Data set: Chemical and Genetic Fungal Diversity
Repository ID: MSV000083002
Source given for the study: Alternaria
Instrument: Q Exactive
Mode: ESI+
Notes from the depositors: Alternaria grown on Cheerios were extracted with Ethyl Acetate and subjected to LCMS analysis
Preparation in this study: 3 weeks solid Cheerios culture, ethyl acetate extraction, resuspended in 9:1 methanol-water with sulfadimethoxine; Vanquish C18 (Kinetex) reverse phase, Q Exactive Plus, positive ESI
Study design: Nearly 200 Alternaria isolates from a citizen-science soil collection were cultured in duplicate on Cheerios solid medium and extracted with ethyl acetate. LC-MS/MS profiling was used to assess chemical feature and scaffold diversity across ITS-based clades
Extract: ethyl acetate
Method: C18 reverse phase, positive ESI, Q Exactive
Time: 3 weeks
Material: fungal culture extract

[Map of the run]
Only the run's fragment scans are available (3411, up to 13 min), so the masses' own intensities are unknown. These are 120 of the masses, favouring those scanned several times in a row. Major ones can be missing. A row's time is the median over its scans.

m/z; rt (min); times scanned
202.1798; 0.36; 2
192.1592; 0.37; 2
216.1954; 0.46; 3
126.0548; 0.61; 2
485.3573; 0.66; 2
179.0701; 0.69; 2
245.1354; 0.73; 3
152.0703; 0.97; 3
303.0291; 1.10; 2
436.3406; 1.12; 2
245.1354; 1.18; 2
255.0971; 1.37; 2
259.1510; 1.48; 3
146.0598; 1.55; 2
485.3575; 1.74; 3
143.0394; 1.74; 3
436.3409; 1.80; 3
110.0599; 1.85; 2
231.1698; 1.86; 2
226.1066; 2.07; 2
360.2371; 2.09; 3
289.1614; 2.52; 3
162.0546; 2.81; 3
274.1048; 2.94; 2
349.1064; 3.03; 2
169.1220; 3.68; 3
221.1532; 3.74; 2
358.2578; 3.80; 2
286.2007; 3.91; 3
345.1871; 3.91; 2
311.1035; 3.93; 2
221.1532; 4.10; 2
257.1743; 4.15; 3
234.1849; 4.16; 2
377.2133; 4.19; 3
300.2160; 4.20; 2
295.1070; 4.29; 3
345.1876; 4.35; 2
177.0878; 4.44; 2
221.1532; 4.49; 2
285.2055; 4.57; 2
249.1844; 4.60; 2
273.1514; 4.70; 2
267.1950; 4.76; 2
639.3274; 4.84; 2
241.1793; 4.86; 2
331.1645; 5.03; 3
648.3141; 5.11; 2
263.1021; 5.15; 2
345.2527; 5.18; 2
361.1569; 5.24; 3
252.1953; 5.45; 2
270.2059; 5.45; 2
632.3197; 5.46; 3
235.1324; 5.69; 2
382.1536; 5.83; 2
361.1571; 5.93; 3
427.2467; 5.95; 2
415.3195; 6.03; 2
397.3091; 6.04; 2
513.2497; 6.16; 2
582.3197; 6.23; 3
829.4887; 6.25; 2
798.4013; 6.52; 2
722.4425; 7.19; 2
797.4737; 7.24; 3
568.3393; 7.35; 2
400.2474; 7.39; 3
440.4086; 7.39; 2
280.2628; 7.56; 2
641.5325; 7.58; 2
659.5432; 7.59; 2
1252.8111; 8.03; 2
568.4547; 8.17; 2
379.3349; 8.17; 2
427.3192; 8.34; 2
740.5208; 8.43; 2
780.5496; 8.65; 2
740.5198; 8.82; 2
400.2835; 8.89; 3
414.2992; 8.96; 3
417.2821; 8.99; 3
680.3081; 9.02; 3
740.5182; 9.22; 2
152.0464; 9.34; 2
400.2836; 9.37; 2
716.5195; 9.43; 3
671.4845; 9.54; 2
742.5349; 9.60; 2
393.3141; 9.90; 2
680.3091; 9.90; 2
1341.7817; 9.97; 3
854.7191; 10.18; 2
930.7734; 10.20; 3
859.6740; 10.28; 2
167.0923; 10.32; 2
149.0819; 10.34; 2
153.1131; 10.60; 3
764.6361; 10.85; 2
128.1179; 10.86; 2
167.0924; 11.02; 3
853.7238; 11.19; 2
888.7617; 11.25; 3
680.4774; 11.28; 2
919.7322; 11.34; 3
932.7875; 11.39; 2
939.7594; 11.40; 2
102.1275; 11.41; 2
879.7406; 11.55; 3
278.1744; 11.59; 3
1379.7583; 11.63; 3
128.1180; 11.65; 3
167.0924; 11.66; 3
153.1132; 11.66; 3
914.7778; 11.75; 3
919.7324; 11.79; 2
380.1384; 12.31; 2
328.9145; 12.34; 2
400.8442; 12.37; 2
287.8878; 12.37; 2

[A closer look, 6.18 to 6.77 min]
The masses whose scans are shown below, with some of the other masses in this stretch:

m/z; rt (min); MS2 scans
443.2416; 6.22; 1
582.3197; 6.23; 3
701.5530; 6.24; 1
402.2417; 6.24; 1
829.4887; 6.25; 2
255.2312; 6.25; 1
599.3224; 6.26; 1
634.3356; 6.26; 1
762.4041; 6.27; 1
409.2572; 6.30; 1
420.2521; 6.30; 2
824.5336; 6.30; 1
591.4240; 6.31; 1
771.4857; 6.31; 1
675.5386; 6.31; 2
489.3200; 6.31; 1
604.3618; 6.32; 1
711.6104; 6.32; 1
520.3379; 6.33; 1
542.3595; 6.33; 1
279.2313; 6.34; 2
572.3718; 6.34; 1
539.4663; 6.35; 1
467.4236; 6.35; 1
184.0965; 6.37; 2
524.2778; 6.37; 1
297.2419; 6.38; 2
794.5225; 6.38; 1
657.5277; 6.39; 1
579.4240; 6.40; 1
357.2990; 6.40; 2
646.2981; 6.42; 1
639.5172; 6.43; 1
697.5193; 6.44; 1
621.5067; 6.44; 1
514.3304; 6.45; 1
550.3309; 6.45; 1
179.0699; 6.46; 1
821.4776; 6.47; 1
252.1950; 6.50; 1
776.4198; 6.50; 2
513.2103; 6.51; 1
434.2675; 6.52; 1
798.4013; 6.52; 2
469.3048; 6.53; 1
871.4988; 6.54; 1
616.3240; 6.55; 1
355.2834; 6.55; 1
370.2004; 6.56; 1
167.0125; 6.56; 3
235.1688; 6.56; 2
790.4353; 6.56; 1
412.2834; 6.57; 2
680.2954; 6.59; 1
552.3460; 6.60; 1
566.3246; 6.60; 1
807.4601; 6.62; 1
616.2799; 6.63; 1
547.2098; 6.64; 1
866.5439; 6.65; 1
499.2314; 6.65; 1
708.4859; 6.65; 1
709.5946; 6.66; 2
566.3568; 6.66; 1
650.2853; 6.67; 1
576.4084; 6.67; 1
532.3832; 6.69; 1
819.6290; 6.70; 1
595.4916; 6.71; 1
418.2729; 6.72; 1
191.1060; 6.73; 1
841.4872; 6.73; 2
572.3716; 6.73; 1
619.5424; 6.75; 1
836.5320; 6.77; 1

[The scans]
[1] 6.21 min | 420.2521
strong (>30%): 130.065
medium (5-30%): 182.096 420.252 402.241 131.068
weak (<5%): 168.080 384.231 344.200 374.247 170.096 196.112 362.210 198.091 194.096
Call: C27H34NO3+; most likely C27H33NO3 as [M+H]+. No structure assigned. Estimated probability 0.93.
Fragment ions: 420.252 precursor; 402.241 C27H32NO2+ loss of H2O; 182.096 C13H12N+; 168.080 C12H10N+; 130.065 C9H8N+
Chance of each structure for C27H33NO3 [M+H]+: 0.08 13-Desoxypaxilline, CC(C)(O)C1OC2CCC3(C)C(CCC4Cc5c([nH]c6ccccc56)C43C)C2=CC1=O; 0.04 CC(C)C1OC2CCC3(C)C(O)(CCC4Cc5c([nH]c6ccccc56)C43C)C2=CC1=O (in silico); 0.88 none of these

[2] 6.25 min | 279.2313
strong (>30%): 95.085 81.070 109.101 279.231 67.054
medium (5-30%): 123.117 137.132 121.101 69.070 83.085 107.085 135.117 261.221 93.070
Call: Composition C18H31O2+; not identified further. Estimated probability 1.00. Likely class: Fatty Acyls.
Fragment ions: 279.231 precursor; 261.221 C18H29O+ loss of H2O; 137.132 C10H17+; 135.117 C10H15+; 123.117 C9H15+; 121.101 C9H13+; 109.101 C8H13+; 107.085 C8H11+; 95.085 C7H11+; 93.070 C7H9+; 83.085 C6H11+; 81.070 C6H9+; 69.070 C5H9+; 67.054 C5H7+

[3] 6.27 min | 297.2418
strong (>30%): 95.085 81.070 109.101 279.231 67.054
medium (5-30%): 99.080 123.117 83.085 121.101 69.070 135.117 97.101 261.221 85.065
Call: Composition C18H33O3+; not identified further. Estimated probability 1.00.
Fragment ions: 279.231 C18H31O2+ loss of H2O; 261.221 C18H29O+ loss of 2 H2O; 135.117 C10H15+; 123.117 C9H15+; 121.101 C9H13+; 109.101 C8H13+; 99.080 C6H11O+; 97.101 C7H13+; 95.085 C7H11+; 85.065 C5H9O+; 83.085 C6H11+; 81.070 C6H9+; 69.070 C5H9+; 67.054 C5H7+

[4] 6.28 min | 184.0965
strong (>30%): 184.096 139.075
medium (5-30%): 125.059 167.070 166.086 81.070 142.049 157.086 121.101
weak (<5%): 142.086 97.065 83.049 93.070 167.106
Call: C9H14NO3+; most likely C9H13NO3 as [M+H]+. No structure assigned. Estimated probability 0.93.
Fragment ions: 184.096 precursor; 167.070 C9H11O3+ loss of NH3; 166.086 C9H12NO2+ loss of H2O; 157.086 C8H13O3+ loss of HCN; 142.086 C7H12NO2+ loss of C2H2O; 142.049 C6H8NO3+ loss of C3H6; 139.075 C8H11O2+ loss of CH3NO; 125.059 C7H9O2+ loss of C2H5NO; 97.065 C6H9O+ loss of C3H5NO2; 93.070 C7H9+ loss of C2H5NO3; 83.049 C5H7O+; 81.070 C6H9+
Chance of each structure for C9H13NO3 [M+H]+: 0.20 3-Aipta, CC(=O)C1=C(O)C(C(C)C)NC1=O; 0.80 none of these

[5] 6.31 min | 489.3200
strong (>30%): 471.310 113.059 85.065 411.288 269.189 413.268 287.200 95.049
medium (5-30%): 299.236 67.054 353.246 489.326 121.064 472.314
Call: Composition C29H45O6+; not identified further. Estimated probability 0.99.
Fragment ions: 471.310 C29H43O5+ loss of H2O; 413.268 C26H37O4+ loss of C3H8O2; 411.288 C27H39O3+ loss of C2H6O3; 353.246 C24H33O2+; 299.236 C21H31O+; 287.200 C19H27O2+; 269.189 C19H25O+; 121.064 C8H9O+; 113.059 C6H9O2+; 95.049 C6H7O+; 85.065 C5H9O+; 67.054 C5H7+

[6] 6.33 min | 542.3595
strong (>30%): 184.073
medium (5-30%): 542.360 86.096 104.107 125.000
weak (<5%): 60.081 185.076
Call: Composition C29H53NO6P+; not identified further. Estimated probability 0.99.
Fragment ions: 542.360 precursor; 184.073 C5H15NO4P+; 125.000 C2H6O4P+; 104.107 C5H14NO+; 86.096 C5H12N+; 60.081 C3H10N+
Chance of each structure for C29H53NO6P [M]+: 0.10 CCCCCC=CCC=CCC=CCC=CCCCC(=O)OC(CC)COP(=O)(O)OCC[N+](C)(C)C; 0.04 CC(CCC(=O)O)C1CCC2C3CCC4CC(OP(=O)(O)OCC[N+](C)(C)C)CCC4(C)C3CCC12C; 0.86 none of these

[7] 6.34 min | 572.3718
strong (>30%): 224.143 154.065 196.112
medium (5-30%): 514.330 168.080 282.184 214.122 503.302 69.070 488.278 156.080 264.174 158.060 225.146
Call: Candidate ion formulas, none certain: C37H50NO4+, score 0.75. Under C37H50NO4+: assigned ions: 514.330 C34H44NO3+, 488.278 C31H38NO4+, 282.184 C19H24NO+, 264.174 C19H22N+, 224.143 C16H18N+, 214.122 C14H16NO+, 196.112 C14H14N+, 168.080 C12H10N+, 158.060 C10H8NO+, 156.080 C11H10N+, 154.065 C11H8N+, 69.070 C5H9+. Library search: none.

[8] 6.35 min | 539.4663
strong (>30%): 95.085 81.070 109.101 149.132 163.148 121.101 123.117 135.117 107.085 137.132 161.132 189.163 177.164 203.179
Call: Ion formula probably C33H63O5+. Another ion of the same compound would help confirm this. Estimated probability 0.68.
Fragment ions: 203.179 C15H23+; 189.163 C14H21+; 177.164 C13H21+; 163.148 C12H19+; 161.132 C12H17+; 149.132 C11H17+; 137.132 C10H17+; 135.117 C10H15+; 123.117 C9H15+; 121.101 C9H13+; 109.101 C8H13+; 107.085 C8H11+; 95.085 C7H11+; 81.070 C6H9+

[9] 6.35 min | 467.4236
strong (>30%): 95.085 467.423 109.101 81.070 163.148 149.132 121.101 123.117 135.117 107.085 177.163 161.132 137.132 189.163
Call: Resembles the [M+H-2H2O]+ spectrum of Protopanaxadiol (CC(C)=CCCC(C)(O)C1CCC2(C)C1C(O)CC1C3(C)CCC(O)C(C)(C)C3CCC12C, m/z 425.3778); the precursor differs by +C3H6. That gives C33H55O+. Treat the relationship as a lead only.
Fragment ions: 467.423 precursor; 189.163 C14H21+; 177.163 C13H21+; 163.148 C12H19+; 161.132 C12H17+; 149.132 C11H17+; 137.132 C10H17+; 135.117 C10H15+; 123.117 C9H15+; 121.101 C9H13+; 109.101 C8H13+; 107.085 C8H11+; 95.085 C7H11+; 81.070 C6H9+

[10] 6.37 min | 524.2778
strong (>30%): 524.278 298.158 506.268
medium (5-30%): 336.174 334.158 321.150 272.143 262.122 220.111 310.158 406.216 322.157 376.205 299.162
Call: Losses from the precursor: H2O to 506.268. Candidate ion formulas, none certain: C34H38NO4+, score 0.85; C26H42N3O6S+, score 0.15. Under C34H38NO4+: fragment formulas: 506.268 C34H36NO3+, 406.216 C29H28NO+, 376.205 C28H26N+, 336.174 C25H22N+, 334.158 C25H20N+, 310.158 C23H20N+, 298.158 C22H20N+, 272.143 C20H18N+, 262.122 C18H16NO+, 220.111 C16H14N+. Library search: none.

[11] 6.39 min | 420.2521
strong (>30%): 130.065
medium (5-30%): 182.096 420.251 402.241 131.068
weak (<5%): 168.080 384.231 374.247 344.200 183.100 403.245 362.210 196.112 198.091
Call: Composition C27H34NO3+; not identified further. Estimated probability 1.00.
Fragment ions: 420.251 precursor; 402.241 C27H32NO2+ loss of H2O; 384.231 C27H30NO+ loss of 2 H2O; 182.096 C13H12N+; 168.080 C12H10N+; 130.065 C9H8N+

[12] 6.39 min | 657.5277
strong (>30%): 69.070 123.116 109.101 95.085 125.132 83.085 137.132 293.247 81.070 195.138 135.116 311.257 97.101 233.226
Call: Candidate ion formulas, none certain: C38H73O8+, score 0.80. The first would be C38H72O8 as [M+H]+. Under C38H73O8+: peaks explained: 311.257 C19H35O3+, 293.247 C19H33O2+, 233.226 C17H29+, 195.138 C12H19O2+, 137.132 C10H17+, 135.116 C10H15+, 125.132 C9H17+, 123.116 C9H15+, 109.101 C8H13+, 97.101 C7H13+, 95.085 C7H11+, 83.085 C6H11+, 81.070 C6H9+, 69.070 C5H9+. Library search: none.

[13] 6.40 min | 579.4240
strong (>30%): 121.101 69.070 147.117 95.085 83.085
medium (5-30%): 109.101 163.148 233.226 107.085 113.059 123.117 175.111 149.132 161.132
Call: C34H59O7+; most likely C34H58O7 as [M+H]+. No structure assigned. Estimated probability 0.75.
Fragment ions: 233.226 C17H29+; 175.111 C12H15O+; 163.148 C12H19+; 161.132 C12H17+; 149.132 C11H17+; 147.117 C11H15+; 123.117 C9H15+; 121.101 C9H13+; 113.059 C6H9O2+; 109.101 C8H13+; 107.085 C8H11+; 95.085 C7H11+; 83.085 C6H11+; 69.070 C5H9+

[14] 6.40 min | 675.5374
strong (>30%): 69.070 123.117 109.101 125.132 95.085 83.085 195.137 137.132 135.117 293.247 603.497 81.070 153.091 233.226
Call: Low-mass fragments fit 137.132 C10H17+, 135.117 C10H15+, 125.132 C9H17+, 123.117 C9H15+, 109.101 C8H13+, 95.085 C7H11+, 83.085 C6H11+, 81.070 C6H9+, 69.070 C5H9+. Candidate ion formulas, none certain: C38H75O9+, score 0.35. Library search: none.

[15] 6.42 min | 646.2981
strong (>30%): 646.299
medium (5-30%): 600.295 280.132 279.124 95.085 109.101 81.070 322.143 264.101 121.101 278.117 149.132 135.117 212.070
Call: Ion formula probably C35H45NNaO9+. Another ion of the same compound would help confirm this. Estimated probability 0.70.
Fragment ions: 646.299 precursor; 322.143 C20H20NO3+; 280.132 C18H18NO2+; 279.124 C18H17NO2+•; 278.117 C18H16NO2+; 264.101 C17H14NO2+; 212.070 C13H10NO2+; 149.132 C11H17+; 135.117 C10H15+; 121.101 C9H13+; 109.101 C8H13+; 95.085 C7H11+; 81.070 C6H9+

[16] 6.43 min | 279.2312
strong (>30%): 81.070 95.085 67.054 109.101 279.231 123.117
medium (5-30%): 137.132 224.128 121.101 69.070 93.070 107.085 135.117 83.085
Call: Composition C18H31O2+; not identified further. Estimated probability 1.00.
Fragment ions: 279.231 precursor; 137.132 C10H17+; 135.117 C10H15+; 123.117 C9H15+; 121.101 C9H13+; 109.101 C8H13+; 107.085 C8H11+; 95.085 C7H11+; 93.070 C7H9+; 83.085 C6H11+; 81.070 C6H9+; 69.070 C5H9+; 67.054 C5H7+

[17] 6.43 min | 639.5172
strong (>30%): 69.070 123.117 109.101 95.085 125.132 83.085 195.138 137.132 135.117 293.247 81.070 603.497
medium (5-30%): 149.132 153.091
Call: Ion formula probably C38H71O7+. Another ion of the same compound would help confirm this. Estimated probability 0.81.
Fragment ions: 603.497 C38H67O5+ loss of 2 H2O; 293.247 C19H33O2+; 195.138 C12H19O2+; 153.091 C9H13O2+; 149.132 C11H17+; 137.132 C10H17+; 135.117 C10H15+; 125.132 C9H17+; 123.117 C9H15+; 109.101 C8H13+; 95.085 C7H11+; 83.085 C6H11+; 81.070 C6H9+; 69.070 C5H9+

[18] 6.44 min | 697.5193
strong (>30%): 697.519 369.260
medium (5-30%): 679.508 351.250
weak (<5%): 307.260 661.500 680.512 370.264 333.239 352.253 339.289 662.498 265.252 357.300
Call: Losses from the precursor: H2O to 679.508, 2 H2O to 661.500. Candidate ion formulas, none certain: C38H74NaO9+, score 0.64. The first would be C38H74O9 as [M+Na]+. Under C38H74NaO9+: fragment formulas: 679.508 C38H72NaO8+, 369.260 C19H38NaO5+, 351.250 C19H36NaO4+, 333.239 C19H34NaO3+, 307.260 C18H36NaO2+. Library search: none.

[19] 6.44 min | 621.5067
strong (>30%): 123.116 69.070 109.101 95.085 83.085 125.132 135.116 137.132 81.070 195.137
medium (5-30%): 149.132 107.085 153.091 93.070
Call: Ion formula probably C38H69O6+. Estimated probability 0.88.
Fragment ions: 195.137 C12H19O2+; 153.091 C9H13O2+; 149.132 C11H17+; 137.132 C10H17+; 135.116 C10H15+; 125.132 C9H17+; 123.116 C9H15+; 109.101 C8H13+; 107.085 C8H11+; 95.085 C7H11+; 93.070 C7H9+; 83.085 C6H11+; 81.070 C6H9+; 69.070 C5H9+

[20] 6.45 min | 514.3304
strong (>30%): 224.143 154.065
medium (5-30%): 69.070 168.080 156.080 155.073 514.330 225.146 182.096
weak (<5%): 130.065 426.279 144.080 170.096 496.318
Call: Candidate ion formulas, none certain: C34H44NO3+, score 0.88. Under C34H44NO3+: peaks explained: 224.143 C16H18N+, 182.096 C13H12N+, 168.080 C12H10N+, 156.080 C11H10N+, 154.065 C11H8N+, 130.065 C9H8N+, 69.070 C5H9+. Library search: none.

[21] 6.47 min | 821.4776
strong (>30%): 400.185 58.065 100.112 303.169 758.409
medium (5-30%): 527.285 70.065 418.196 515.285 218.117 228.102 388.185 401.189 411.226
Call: Low-mass fragments fit 100.112 C6H14N+, 70.065 C4H8N+, 58.065 C3H8N+. No formula scored well. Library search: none.

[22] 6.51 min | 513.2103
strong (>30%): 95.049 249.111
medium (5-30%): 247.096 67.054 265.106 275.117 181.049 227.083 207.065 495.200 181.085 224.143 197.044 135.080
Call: Composition C28H33O9+; not identified further. Estimated probability 1.00.
Fragment ions: 495.200 C28H31O8+ loss of H2O; 265.106 C14H17O5+; 249.111 C14H17O4+; 247.096 C14H15O4+; 207.065 C11H11O4+; 197.044 C9H9O5+; 181.085 C10H13O3+; 181.049 C9H9O4+; 135.080 C9H11O+; 95.049 C6H7O+; 67.054 C5H7+

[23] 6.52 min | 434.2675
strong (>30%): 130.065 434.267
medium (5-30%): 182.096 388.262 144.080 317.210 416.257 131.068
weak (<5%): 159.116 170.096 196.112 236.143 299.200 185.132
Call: Composition C28H36NO3+; not identified further. Estimated probability 1.00.
Fragment ions: 434.267 precursor; 416.257 C28H34NO2+ loss of H2O; 388.262 C27H34NO+ loss of CH2O2; 317.210 C20H29O3+; 236.143 C17H18N+; 196.112 C14H14N+; 182.096 C13H12N+; 170.096 C12H12N+; 159.116 C12H15+; 144.080 C10H10N+; 130.065 C9H8N+

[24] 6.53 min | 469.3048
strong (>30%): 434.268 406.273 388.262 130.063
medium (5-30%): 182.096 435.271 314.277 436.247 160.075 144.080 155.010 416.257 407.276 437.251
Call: Composition C28H41N2O4+; not identified further. Estimated probability 0.97.
Fragment ions: 434.268 C28H36NO3+ loss of H2O + NH3; 416.257 C28H34NO2+ loss of 2 H2O + NH3; 406.273 C27H36NO2+ loss of CH5NO2; 388.262 C27H34NO+; 182.096 C13H12N+; 160.075 C10H10NO+; 144.080 C10H10N+

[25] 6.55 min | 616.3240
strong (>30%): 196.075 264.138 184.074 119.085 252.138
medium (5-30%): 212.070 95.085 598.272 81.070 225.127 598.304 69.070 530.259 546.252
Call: Low-mass fragments fit 119.085 C9H11+, 95.085 C7H11+, 81.070 C6H9+, 69.070 C5H9+. No formula scored well. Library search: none.

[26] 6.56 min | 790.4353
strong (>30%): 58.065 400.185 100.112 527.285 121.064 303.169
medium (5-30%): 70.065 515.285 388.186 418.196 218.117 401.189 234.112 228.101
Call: Low-mass fragments fit 121.064 C8H9O+, 100.112 C6H14N+, 70.065 C4H8N+, 58.065 C3H8N+. No formula scored well. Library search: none.

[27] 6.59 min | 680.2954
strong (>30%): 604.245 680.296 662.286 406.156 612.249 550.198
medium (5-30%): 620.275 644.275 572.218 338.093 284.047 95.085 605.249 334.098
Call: Losses from the precursor: H2O to 662.286, 2 H2O to 644.275, C2H4O2 to 620.275. Candidate ion formulas, none certain: C36H43FN3O9+, score 0.76; C39H42N3O8+, score 0.17. The first would be C36H42FN3O9 as [M+H]+. Under C36H43FN3O9+: peaks explained: 662.286 C36H41FN3O8+, 644.275 C36H39FN3O7+, 620.275 C34H39FN3O7+, 612.249 C35H35FN3O6+, 604.245 C33H35FN3O7+, 550.198 C29H29FN3O7+, 406.156 C23H21FN3O3+, 338.093 C18H13FN3O3+, 284.047 C14H7FN3O3+, 95.085 C7H11+. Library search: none.

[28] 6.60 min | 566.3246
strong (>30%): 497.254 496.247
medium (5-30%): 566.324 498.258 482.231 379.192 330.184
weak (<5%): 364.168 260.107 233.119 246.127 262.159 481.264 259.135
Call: Candidate ion formulas, none certain: C37H44NO4+, score 0.76; C29H48N3O6S+, score 0.11. The first would be C37H43NO4 as [M+H]+. Under C37H44NO4+: fragment formulas: 496.247 C32H34NO4+, 482.231 C31H32NO4+, 364.168 C26H22NO+, 330.184 C23H24NO+, 260.107 C18H14NO+. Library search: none.

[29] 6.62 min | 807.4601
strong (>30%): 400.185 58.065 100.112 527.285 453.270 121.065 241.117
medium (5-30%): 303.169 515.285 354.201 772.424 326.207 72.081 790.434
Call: Losses from the precursor: NH3 to 790.434, H2O + NH3 to 772.424. Low-mass fragments fit 121.065 C8H9O+, 100.112 C6H14N+, 72.081 C4H10N+, 58.065 C3H8N+. No formula scored well. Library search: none.

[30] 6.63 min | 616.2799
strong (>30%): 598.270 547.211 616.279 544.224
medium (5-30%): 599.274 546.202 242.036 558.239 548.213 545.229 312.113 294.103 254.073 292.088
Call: Losses from the precursor: H2O to 598.270. Candidate ion formulas, none certain: C35H39FN3O6+, score 0.50; C33H41F3N3O3S+, score 0.50. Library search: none.

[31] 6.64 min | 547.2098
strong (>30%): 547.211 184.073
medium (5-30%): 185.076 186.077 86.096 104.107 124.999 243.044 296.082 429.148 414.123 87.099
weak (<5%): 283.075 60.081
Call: Low-mass fragments fit 104.107 C5H14NO+, 86.096 C5H12N+, 60.081 C3H10N+. No formula scored well. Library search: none.

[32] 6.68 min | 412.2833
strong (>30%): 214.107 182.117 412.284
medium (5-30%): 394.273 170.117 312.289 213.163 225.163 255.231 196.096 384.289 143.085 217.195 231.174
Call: Composition C26H38NO3+; not identified further. Estimated probability 0.99.
Fragment ions: 412.284 precursor; 394.273 C26H36NO2+ loss of H2O; 384.289 C25H38NO2+ loss of CO; 255.231 C16H31O2+; 231.174 C16H23O+; 225.163 C17H21+; 217.195 C16H25+; 213.163 C16H21+; 196.096 C10H14NO3+; 182.117 C10H16NO2+; 170.117 C9H16NO2+; 143.085 C11H11+

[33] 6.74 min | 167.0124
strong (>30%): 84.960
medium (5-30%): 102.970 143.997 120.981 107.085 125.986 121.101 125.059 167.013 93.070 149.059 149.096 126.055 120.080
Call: Reads as inorganic or metal-containing ion. Estimated probability 0.80.

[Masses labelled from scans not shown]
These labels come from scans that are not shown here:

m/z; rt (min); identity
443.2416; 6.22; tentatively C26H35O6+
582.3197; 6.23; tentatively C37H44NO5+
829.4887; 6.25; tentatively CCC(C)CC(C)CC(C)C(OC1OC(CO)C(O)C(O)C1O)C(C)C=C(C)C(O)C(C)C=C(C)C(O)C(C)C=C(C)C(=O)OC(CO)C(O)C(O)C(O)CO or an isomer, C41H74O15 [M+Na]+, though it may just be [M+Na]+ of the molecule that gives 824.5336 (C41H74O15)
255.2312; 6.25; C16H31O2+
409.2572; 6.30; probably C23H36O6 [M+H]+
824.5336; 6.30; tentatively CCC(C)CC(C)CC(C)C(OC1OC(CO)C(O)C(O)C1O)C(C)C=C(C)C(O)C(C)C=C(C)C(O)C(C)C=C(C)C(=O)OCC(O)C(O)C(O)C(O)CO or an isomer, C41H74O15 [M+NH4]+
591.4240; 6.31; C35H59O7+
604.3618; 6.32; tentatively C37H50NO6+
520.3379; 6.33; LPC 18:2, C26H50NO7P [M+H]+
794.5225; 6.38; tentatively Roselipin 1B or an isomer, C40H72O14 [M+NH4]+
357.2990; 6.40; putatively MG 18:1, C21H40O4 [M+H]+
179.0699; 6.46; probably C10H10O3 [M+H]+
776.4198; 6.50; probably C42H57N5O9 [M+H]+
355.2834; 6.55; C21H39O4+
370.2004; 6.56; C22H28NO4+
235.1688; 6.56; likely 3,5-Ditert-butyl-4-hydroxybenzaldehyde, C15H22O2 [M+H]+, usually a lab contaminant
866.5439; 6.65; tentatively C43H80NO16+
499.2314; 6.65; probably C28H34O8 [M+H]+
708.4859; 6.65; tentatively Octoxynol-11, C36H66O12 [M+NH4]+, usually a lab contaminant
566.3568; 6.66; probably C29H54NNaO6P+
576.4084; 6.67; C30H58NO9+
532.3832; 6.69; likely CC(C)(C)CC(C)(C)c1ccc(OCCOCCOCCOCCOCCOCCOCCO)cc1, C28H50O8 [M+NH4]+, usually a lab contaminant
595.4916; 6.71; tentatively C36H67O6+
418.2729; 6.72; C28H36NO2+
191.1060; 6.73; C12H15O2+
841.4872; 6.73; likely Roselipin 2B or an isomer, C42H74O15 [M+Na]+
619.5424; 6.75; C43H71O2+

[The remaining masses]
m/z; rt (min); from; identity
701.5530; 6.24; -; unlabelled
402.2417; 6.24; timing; probably [M+H-H2O]+ of the molecule that gives 420.2521 (C27H33NO3)
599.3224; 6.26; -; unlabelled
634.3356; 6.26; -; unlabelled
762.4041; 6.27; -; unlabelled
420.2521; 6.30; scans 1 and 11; probably C27H33NO3 [M+H]+
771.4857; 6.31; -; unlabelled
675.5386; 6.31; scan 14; unlabelled
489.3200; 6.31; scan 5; C29H45O6+
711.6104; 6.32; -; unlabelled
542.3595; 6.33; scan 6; C29H53NO6P+
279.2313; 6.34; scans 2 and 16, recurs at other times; C18H31O2+ (perhaps background, or a peak's tail)
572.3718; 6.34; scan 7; unlabelled
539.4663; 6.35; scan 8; tentatively C33H63O5+
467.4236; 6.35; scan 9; C33H55O+
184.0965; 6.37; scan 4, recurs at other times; probably C9H13NO3 [M+H]+ (perhaps background, or a peak's tail)
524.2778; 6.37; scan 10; unlabelled
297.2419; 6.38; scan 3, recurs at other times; C18H33O3+ (perhaps background, or a peak's tail)
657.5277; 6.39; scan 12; unlabelled
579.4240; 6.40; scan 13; probably C34H58O7 [M+H]+
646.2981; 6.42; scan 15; tentatively C35H45NNaO9+
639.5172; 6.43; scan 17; tentatively C38H71O7+
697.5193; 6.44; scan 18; unlabelled
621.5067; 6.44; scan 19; tentatively C38H69O6+
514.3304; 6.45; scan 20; unlabelled
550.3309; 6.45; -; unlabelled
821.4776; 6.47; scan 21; unlabelled
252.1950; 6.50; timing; probably [M+NH4]+ of the molecule that gives 235.1688 (likely 3,5-Ditert-butyl-4-hydroxybenzaldehyde), usually a lab contaminant
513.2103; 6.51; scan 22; C28H33O9+
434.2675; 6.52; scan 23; C28H36NO3+
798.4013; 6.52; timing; probably [M+Na]+ of the molecule that gives 776.4198 (C42H57N5O9)
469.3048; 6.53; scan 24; C28H41N2O4+
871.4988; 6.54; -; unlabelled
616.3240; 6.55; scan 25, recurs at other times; unlabelled (perhaps background, or a peak's tail)
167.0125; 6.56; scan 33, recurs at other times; probably an inorganic or metal-containing ion (perhaps background, or a peak's tail)
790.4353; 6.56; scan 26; unlabelled
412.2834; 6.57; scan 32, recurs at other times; C26H38NO3+ (perhaps background, or a peak's tail)
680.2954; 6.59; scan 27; unlabelled
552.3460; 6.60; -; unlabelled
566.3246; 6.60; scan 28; unlabelled
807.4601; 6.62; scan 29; unlabelled
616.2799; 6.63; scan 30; unlabelled
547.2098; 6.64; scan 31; unlabelled
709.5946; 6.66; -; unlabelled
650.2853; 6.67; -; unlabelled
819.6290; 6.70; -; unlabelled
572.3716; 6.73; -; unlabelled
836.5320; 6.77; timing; probably [M+NH4]+ of the molecule that gives 841.4872 (likely Roselipin 2B or an isomer)

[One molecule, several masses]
- At 6.30 min, 2 masses probably come from one molecule, C27H33NO3: 420.2521 [M+H]+ and 402.2417 [M+H-H2O]+.
- At 6.50 min, 2 masses probably come from one molecule, C42H57N5O9: 776.4198 [M+H]+ and 798.4013 [M+Na]+.
- At 6.56 min, 2 masses probably come from one molecule, likely 3,5-Ditert-butyl-4-hydroxybenzaldehyde (C15H22O2), usually a lab contaminant: 235.1688 [M+H]+ and 252.1950 [M+NH4]+.
- At 6.73 min, 2 masses probably come from one molecule, likely Roselipin 2B or an isomer (C42H74O15): 841.4872 [M+Na]+ and 836.5320 [M+NH4]+.